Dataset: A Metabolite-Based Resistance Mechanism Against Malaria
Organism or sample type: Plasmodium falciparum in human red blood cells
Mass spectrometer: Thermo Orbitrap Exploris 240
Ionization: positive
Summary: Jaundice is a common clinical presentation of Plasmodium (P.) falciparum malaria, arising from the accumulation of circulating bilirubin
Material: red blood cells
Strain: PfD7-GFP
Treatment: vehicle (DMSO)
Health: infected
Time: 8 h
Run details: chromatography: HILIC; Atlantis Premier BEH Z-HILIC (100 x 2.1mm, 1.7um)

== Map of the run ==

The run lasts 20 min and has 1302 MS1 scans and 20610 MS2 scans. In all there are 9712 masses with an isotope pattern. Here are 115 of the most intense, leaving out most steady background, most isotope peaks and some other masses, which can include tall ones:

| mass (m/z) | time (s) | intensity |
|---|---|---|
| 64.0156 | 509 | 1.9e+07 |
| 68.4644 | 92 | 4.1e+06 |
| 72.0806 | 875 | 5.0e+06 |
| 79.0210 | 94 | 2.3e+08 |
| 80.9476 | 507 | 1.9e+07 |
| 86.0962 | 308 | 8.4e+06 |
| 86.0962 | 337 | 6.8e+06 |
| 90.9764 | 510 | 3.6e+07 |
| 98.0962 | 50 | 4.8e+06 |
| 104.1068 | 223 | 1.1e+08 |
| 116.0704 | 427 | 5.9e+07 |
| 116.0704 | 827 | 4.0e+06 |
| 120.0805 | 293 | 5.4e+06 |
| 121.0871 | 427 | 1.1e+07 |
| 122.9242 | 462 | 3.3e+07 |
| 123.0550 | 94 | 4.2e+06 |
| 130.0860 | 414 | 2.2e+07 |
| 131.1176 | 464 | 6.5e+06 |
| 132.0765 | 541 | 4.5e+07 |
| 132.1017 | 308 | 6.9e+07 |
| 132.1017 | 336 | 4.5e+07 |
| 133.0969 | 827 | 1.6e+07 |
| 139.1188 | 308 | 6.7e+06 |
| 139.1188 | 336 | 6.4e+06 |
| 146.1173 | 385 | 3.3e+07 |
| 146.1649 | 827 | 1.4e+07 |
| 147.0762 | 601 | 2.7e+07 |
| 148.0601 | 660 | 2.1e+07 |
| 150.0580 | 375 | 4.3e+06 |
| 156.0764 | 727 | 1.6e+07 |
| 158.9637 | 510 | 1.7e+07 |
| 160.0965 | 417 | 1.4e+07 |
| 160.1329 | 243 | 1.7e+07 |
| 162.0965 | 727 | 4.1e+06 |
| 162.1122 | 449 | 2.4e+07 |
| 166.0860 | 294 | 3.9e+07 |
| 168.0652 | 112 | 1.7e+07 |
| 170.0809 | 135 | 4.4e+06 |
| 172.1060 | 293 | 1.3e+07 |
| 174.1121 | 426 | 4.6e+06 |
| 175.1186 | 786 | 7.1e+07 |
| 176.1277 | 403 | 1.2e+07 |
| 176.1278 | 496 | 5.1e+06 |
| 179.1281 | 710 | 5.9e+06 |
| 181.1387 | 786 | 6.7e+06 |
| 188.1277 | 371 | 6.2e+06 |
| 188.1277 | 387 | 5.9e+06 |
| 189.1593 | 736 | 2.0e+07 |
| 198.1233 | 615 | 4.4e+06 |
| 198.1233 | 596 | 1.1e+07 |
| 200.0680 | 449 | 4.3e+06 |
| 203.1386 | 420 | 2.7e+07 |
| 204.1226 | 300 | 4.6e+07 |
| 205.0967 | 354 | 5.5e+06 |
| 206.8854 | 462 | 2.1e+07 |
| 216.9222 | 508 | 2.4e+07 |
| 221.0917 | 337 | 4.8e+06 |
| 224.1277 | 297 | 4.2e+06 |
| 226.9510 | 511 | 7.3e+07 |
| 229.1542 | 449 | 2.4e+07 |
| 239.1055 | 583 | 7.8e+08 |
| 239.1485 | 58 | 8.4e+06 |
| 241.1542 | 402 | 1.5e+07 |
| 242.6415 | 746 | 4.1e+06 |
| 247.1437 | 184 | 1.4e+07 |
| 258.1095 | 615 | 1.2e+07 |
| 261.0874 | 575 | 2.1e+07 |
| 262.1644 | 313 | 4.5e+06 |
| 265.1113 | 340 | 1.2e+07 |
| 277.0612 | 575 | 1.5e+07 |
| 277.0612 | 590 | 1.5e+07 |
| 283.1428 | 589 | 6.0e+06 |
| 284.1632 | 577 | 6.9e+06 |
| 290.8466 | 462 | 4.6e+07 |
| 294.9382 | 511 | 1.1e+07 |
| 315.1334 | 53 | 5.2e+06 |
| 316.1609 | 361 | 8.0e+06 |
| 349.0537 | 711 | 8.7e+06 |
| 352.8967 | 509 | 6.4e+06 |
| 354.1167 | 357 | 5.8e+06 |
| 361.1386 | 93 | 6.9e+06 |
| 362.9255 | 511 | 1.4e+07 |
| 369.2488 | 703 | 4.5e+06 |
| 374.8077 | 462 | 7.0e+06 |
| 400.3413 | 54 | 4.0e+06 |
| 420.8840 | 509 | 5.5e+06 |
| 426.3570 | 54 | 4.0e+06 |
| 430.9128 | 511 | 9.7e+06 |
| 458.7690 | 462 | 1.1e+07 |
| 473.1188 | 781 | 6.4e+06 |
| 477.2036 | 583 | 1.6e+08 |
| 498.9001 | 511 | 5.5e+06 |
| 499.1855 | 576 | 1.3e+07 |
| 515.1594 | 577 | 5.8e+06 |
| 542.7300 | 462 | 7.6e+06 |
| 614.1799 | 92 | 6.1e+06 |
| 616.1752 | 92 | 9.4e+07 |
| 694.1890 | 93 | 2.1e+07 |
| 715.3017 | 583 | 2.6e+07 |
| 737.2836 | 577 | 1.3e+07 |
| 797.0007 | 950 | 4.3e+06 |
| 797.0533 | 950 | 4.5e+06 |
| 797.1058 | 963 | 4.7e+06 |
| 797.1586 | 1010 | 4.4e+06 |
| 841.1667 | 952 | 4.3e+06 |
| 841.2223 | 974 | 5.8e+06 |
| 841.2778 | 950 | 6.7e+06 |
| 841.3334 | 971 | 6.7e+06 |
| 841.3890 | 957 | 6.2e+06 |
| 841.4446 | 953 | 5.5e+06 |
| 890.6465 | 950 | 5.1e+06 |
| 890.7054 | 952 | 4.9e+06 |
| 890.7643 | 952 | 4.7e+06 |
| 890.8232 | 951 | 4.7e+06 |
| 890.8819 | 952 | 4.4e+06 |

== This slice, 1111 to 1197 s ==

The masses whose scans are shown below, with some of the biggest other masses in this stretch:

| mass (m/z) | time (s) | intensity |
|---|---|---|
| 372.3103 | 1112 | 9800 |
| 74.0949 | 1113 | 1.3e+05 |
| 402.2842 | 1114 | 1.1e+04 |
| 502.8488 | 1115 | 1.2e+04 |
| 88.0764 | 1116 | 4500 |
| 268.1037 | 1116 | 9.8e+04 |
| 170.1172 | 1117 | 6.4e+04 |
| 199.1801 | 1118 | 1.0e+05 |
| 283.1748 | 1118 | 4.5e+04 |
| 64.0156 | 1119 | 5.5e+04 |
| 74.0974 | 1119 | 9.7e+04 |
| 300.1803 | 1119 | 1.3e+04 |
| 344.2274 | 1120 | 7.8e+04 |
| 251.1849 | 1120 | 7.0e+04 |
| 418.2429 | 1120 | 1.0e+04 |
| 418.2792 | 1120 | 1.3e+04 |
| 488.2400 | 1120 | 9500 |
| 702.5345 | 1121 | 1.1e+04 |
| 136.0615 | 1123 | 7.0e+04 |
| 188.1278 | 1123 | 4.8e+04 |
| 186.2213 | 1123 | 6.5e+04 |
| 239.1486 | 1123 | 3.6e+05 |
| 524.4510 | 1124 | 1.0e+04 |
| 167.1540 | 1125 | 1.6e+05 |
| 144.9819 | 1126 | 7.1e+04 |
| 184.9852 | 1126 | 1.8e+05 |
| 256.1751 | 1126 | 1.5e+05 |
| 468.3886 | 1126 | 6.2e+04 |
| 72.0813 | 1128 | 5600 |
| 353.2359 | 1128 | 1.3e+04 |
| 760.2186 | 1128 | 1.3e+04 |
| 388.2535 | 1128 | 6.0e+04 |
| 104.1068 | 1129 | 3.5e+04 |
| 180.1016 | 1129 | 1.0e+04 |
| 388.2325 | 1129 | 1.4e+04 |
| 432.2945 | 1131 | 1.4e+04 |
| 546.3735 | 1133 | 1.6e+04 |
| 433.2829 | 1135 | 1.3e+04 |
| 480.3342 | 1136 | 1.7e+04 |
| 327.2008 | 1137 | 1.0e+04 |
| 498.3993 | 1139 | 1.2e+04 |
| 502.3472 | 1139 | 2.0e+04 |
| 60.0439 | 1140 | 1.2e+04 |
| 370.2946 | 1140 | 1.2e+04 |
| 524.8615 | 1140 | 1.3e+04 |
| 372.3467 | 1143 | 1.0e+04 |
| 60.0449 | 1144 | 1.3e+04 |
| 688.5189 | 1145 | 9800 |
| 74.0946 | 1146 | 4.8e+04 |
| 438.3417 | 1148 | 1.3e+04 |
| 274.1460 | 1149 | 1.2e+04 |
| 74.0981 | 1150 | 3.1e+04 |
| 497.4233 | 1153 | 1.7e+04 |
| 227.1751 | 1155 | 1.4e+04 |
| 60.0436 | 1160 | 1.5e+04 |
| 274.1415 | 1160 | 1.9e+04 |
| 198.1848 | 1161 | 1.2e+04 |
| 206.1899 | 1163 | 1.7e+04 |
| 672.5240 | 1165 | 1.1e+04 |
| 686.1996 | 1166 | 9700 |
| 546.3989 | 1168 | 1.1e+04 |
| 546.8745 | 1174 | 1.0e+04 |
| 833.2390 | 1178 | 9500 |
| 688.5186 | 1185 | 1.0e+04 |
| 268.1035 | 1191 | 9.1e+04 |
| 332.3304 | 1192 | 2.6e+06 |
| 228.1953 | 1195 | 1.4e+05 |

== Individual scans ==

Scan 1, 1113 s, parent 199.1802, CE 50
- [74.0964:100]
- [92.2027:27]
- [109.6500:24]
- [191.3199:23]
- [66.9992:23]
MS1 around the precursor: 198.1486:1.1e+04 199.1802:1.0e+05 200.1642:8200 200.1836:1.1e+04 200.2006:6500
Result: Composition C11H23N2O+; not identified further. This scan alone may not settle the call. (p = 0.92)

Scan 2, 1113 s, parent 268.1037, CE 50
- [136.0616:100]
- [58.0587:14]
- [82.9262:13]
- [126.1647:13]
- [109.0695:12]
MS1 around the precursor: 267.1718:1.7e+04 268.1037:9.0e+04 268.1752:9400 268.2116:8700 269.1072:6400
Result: Mass differences fit C5H8O4 to 136.0616. Best ion formula, uncertain: C10H14N5O4+. (p = 0.52).
Candidates for C10H13N5O4 [M+H]+, with the chance of each:
- 0.15 2-(hydroxymethyl)-5-(2-imino-1H-purin-9-yl)oxolane-3,4-diol, N=c1nc2c(c[nH]1)ncn2C1OC(CO)C(O)C1O
- 0.85 other

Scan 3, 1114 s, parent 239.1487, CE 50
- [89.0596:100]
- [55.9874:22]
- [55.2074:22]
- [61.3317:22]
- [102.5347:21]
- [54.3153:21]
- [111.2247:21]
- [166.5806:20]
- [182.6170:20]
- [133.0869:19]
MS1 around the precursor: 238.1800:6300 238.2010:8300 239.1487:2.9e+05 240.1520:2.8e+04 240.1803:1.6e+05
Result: Tentatively pentaethylene glycol, OCCOCCOCCOCCOCCO (C10H22O6, [M+H]+). Much of the strong signal is not assigned to this ion.

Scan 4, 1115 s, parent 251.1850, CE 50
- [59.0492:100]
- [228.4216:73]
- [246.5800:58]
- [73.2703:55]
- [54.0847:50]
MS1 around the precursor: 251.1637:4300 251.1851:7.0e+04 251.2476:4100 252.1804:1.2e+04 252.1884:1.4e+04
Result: Composition C12H27O5+; not identified further. This scan alone may not settle the call. Much of the strong signal is not assigned to this ion.

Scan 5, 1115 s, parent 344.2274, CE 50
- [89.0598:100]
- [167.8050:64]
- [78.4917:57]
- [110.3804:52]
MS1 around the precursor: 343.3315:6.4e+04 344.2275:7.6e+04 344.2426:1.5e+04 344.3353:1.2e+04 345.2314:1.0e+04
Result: Best ion formula, uncertain: C14H34NO8+. This scan alone may not settle the call. Much of the strong signal is not assigned to this ion.

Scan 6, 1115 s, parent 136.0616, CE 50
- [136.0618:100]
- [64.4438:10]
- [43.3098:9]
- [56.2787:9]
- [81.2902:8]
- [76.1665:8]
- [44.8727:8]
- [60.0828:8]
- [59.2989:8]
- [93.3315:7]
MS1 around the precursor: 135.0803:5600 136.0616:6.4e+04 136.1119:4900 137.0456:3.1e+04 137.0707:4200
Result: Composition C5H6N5+; not identified further. This scan alone may not settle the call.

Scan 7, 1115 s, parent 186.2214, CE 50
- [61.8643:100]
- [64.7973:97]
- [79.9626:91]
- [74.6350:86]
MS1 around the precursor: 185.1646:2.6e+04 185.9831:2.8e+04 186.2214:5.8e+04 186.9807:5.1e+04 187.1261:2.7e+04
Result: Best ion formula, uncertain: C12H28N+. This scan alone may not settle the call. Much of the strong signal is not assigned to this ion. The spectrum may be mixed.

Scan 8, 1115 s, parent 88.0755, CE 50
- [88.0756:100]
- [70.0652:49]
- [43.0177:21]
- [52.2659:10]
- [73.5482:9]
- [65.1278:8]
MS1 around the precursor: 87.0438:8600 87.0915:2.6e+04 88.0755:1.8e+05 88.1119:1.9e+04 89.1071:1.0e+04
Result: Mass differences fit H2O to 70.0652, C2H7N to 43.0177. Ion C4H10NO+, likely [M+H]+ of C4H9NO; structure open. (p = 0.88).
Candidates for C4H9NO [M+H]+, with the chance of each:
- 0.12 Dimethylacetamide, CC(=O)N(C)C
- 0.07 3-aminobutan-2-one, CC(=O)C(C)N
- 0.04 pyrrolidin-3-ol, OC1CCNC1
- 0.03 2-(1-Aziridinyl)ethanol, OCCN1CC1
- 0.74 other

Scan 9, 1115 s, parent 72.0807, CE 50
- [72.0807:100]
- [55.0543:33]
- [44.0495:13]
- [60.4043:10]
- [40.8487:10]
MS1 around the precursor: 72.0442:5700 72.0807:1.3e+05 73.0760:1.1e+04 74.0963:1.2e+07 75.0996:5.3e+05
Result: Mass differences fit NH3 to 55.0543, C2H4 to 44.0495. Ion C4H10N+, likely [M+H]+ of C4H9N; structure open. (p = 0.88).
Candidates, with the chance of each:
- 0.22 Pyrrolidine, C1CCNC1 as [M+H]+
- 0.03 1-aminobutan-2-ol, CCC(O)CN as [M+H-H2O]+
- 0.75 other

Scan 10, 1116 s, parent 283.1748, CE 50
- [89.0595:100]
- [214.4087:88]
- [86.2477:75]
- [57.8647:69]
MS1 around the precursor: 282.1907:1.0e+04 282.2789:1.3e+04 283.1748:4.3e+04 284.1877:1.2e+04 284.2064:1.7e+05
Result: Composition C12H27O7+; not identified further. This scan alone may not settle the call. Much of the strong signal is not assigned to this ion.

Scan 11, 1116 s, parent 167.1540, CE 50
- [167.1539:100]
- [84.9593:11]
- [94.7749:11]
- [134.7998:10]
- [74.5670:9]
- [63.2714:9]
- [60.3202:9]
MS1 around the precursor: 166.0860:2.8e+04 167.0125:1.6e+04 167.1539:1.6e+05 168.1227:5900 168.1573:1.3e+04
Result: Composition C10H19N2+; not identified further. This scan alone may not settle the call.

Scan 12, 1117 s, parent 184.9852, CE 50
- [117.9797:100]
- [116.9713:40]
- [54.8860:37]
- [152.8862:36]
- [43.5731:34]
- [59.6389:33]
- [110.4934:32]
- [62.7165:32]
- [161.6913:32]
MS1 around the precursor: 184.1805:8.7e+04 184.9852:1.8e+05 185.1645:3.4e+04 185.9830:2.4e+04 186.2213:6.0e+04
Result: Reads as inorganic or metal-containing ion. This scan alone may not settle the call. (p = 0.78)

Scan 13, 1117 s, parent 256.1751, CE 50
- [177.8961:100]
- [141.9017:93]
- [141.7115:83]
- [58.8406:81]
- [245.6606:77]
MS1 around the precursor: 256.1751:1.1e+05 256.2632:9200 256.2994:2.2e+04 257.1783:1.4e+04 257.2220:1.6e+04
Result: Composition C10H26NO6+; not identified further. This ion alone may not settle the call. Much of the strong signal is not assigned to this ion.

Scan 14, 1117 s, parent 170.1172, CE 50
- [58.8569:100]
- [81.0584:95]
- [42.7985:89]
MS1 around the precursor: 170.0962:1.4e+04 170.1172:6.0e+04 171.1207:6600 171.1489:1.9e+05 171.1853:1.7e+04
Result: Best ion formula, uncertain: C9H16NO2+. This scan alone may not settle the call.

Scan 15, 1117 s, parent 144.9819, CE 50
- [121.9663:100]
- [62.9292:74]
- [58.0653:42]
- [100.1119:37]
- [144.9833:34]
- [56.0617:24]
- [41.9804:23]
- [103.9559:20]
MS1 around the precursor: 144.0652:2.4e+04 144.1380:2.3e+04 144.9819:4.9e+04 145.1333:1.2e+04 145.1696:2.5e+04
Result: Reads as inorganic or metal-containing ion. This scan alone may not settle the call. (p = 0.78) The spectrum may be mixed.

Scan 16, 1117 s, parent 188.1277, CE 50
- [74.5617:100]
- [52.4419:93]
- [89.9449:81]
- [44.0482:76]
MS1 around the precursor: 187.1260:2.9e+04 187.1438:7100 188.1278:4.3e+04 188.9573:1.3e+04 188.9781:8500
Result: Best ion formula, uncertain: C9H18NO3+. This scan alone may not settle the call. Much of the strong signal is not assigned to this ion.

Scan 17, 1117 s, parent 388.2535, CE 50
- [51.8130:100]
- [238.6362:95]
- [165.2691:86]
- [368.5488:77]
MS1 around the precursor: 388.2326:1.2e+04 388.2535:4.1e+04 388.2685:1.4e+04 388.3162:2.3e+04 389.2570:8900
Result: Best ion formula, uncertain: C16H38NO9+. This scan alone may not settle the call. Much of the strong signal is not assigned to this ion. The spectrum may be mixed.

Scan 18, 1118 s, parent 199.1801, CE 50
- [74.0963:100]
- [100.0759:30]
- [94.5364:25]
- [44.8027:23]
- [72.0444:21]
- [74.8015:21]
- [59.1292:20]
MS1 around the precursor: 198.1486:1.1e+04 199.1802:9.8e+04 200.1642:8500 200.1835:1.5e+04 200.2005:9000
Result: Ion C11H23N2O+, likely [M+H]+ of C11H22N2O; structure open. (p = 0.95).
Candidates for C11H22N2O [M+H]+, with the chance of each:
- 0.20 3-cyclohexyl-1,1-diethylurea, CCN(CC)C(=O)NC1CCCCC1
- 0.80 other

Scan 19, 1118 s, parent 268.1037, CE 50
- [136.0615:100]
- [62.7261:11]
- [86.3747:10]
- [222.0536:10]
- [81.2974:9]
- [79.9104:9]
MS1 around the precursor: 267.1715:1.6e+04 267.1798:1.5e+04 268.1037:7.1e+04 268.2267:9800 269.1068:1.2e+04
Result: Mass differences fit C5H8O4 to 136.0615. Composition C10H14N5O4+; not identified further. (p = 0.93).
Candidates for C10H13N5O4 [M+H]+, with the chance of each:
- 0.16 2-(hydroxymethyl)-5-(2-imino-1H-purin-9-yl)oxolane-3,4-diol, N=c1nc2c(c[nH]1)ncn2C1OC(CO)C(O)C1O
- 0.05 Adenosine, Nc1ncnc2c1ncn2C1OC(CO)C(O)C1O
- 0.05 2-(6-aminopurin-9-yl)oxane-3,4,5-triol, Nc1ncnc2c1ncn2C1OCC(O)C(O)C1O
- 0.74 other

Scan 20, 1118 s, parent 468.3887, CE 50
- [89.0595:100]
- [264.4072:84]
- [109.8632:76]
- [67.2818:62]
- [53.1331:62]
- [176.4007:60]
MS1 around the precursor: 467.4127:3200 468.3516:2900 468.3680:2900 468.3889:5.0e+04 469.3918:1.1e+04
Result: Best ion formula, uncertain: C24H54NO7+. This scan alone may not settle the call. Much of the strong signal is not assigned to this ion.

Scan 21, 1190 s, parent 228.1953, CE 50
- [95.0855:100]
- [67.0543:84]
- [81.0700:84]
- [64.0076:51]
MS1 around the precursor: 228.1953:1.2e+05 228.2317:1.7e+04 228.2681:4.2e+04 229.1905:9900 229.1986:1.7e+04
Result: Composition C13H26NO2+; not identified further. (p = 1.00)

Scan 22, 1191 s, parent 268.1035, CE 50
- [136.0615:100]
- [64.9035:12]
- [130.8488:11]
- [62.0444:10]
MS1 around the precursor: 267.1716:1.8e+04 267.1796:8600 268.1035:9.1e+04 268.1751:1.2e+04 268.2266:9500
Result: Composition C10H14N5O4+; not identified further. (p = 0.94).
Candidates for C10H13N5O4 [M+H]+, with the chance of each:
- 0.16 2-(hydroxymethyl)-5-(2-imino-1H-purin-9-yl)oxolane-3,4-diol, N=c1nc2c(c[nH]1)ncn2C1OC(CO)C(O)C1O
- 0.06 Adenosine, Nc1ncnc2c1ncn2C1OC(CO)C(O)C1O
- 0.04 2-(6-aminopurin-9-yl)oxane-3,4,5-triol, Nc1ncnc2c1ncn2C1OCC(O)C(O)C1O
- 0.74 other

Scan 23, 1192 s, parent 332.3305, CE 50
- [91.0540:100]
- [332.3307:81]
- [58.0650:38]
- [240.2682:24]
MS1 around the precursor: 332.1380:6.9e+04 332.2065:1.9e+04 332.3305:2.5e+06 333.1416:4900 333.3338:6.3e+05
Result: [M]+ of C23H42N: Benzyl-dimethyl-tetradecylammonium, CCCCCCCCCCCCCC[N+](C)(C)Cc1ccccc1, or an isomer much like it. (p = 0.97) Likely class: Benzene and substituted derivatives.

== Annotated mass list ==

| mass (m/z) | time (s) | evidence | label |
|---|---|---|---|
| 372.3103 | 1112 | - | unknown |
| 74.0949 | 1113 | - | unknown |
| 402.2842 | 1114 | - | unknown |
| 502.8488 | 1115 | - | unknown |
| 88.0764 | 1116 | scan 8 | probably C4H9NO [M+H]+ |
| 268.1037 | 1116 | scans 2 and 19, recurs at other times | tentatively C10H14N5O4+ (perhaps background, or a peak's tail) |
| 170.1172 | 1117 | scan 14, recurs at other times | tentatively C9H16NO2+ (perhaps background, or a peak's tail) |
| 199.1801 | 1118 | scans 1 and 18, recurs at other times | probably C11H22N2O [M+H]+ (perhaps background, or a peak's tail) |
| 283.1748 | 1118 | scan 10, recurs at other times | probably C12H27O7+ (the spectrum may be mixed) (perhaps background, or a peak's tail) |
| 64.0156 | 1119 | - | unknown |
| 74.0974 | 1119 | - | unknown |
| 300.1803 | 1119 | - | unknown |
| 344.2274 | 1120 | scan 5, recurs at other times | tentatively C14H34NO8+ (the spectrum may be mixed) (perhaps background, or a peak's tail) |
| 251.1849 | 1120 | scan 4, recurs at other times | probably C12H27O5+ (the spectrum may be mixed) (perhaps background, or a peak's tail) |
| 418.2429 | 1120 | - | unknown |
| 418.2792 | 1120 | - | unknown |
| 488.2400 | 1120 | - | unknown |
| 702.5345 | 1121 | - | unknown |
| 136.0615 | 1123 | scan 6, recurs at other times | probably C5H6N5+ (perhaps background, or a peak's tail) |
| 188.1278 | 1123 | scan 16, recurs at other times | tentatively C9H18NO3+ (the spectrum may be mixed) (perhaps background, or a peak's tail) |
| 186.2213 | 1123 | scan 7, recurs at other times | tentatively C12H28N+ (the spectrum may be mixed) (perhaps background, or a peak's tail) |
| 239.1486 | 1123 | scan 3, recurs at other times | tentatively pentaethylene glycol, C10H22O6 [M+H]+ (the spectrum may be mixed), usually a lab contaminant (perhaps background, or a peak's tail) |
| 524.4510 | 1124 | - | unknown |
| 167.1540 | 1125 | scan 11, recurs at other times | probably C10H19N2+ (perhaps background, or a peak's tail) |
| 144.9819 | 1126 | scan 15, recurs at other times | probably an inorganic or metal-containing ion (perhaps background, or a peak's tail) |
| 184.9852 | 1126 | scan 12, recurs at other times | probably an inorganic or metal-containing ion (perhaps background, or a peak's tail) |
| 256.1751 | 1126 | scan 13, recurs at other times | probably C10H26NO6+ (the spectrum may be mixed) (perhaps background, or a peak's tail) |
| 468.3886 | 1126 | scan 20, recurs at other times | tentatively C24H54NO7+ (the spectrum may be mixed) (perhaps background, or a peak's tail) |
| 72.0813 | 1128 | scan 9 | probably C4H9N [M+H]+ |
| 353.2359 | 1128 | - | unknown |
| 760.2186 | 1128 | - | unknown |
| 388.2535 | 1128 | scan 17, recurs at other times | tentatively C16H38NO9+ (the spectrum may be mixed) (perhaps background, or a peak's tail) |
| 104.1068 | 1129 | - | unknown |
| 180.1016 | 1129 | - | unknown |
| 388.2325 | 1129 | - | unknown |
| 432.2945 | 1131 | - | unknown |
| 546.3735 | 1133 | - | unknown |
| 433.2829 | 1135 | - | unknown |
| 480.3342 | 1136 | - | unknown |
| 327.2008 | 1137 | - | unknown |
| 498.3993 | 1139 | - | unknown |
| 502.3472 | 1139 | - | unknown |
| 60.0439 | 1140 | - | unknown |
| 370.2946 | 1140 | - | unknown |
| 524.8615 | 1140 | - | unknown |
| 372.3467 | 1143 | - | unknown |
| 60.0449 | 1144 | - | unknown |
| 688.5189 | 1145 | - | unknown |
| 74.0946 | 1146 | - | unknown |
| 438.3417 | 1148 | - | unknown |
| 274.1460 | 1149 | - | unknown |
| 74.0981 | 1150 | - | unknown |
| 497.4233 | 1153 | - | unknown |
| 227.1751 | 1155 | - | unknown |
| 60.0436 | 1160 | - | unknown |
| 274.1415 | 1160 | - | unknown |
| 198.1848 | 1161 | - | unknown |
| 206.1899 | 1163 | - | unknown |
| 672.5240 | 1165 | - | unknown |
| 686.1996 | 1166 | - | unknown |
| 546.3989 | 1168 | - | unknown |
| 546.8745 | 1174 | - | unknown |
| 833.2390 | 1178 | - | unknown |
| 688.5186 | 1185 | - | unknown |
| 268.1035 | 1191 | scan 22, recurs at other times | C10H14N5O4+ (perhaps background, or a peak's tail) |
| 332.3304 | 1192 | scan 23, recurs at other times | Benzyl-dimethyl-tetradecylammonium or an isomer, C23H42N [M]+, usually a lab contaminant (perhaps background, or a peak's tail) |
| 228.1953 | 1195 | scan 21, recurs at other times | C13H26NO2+ (perhaps background, or a peak's tail) |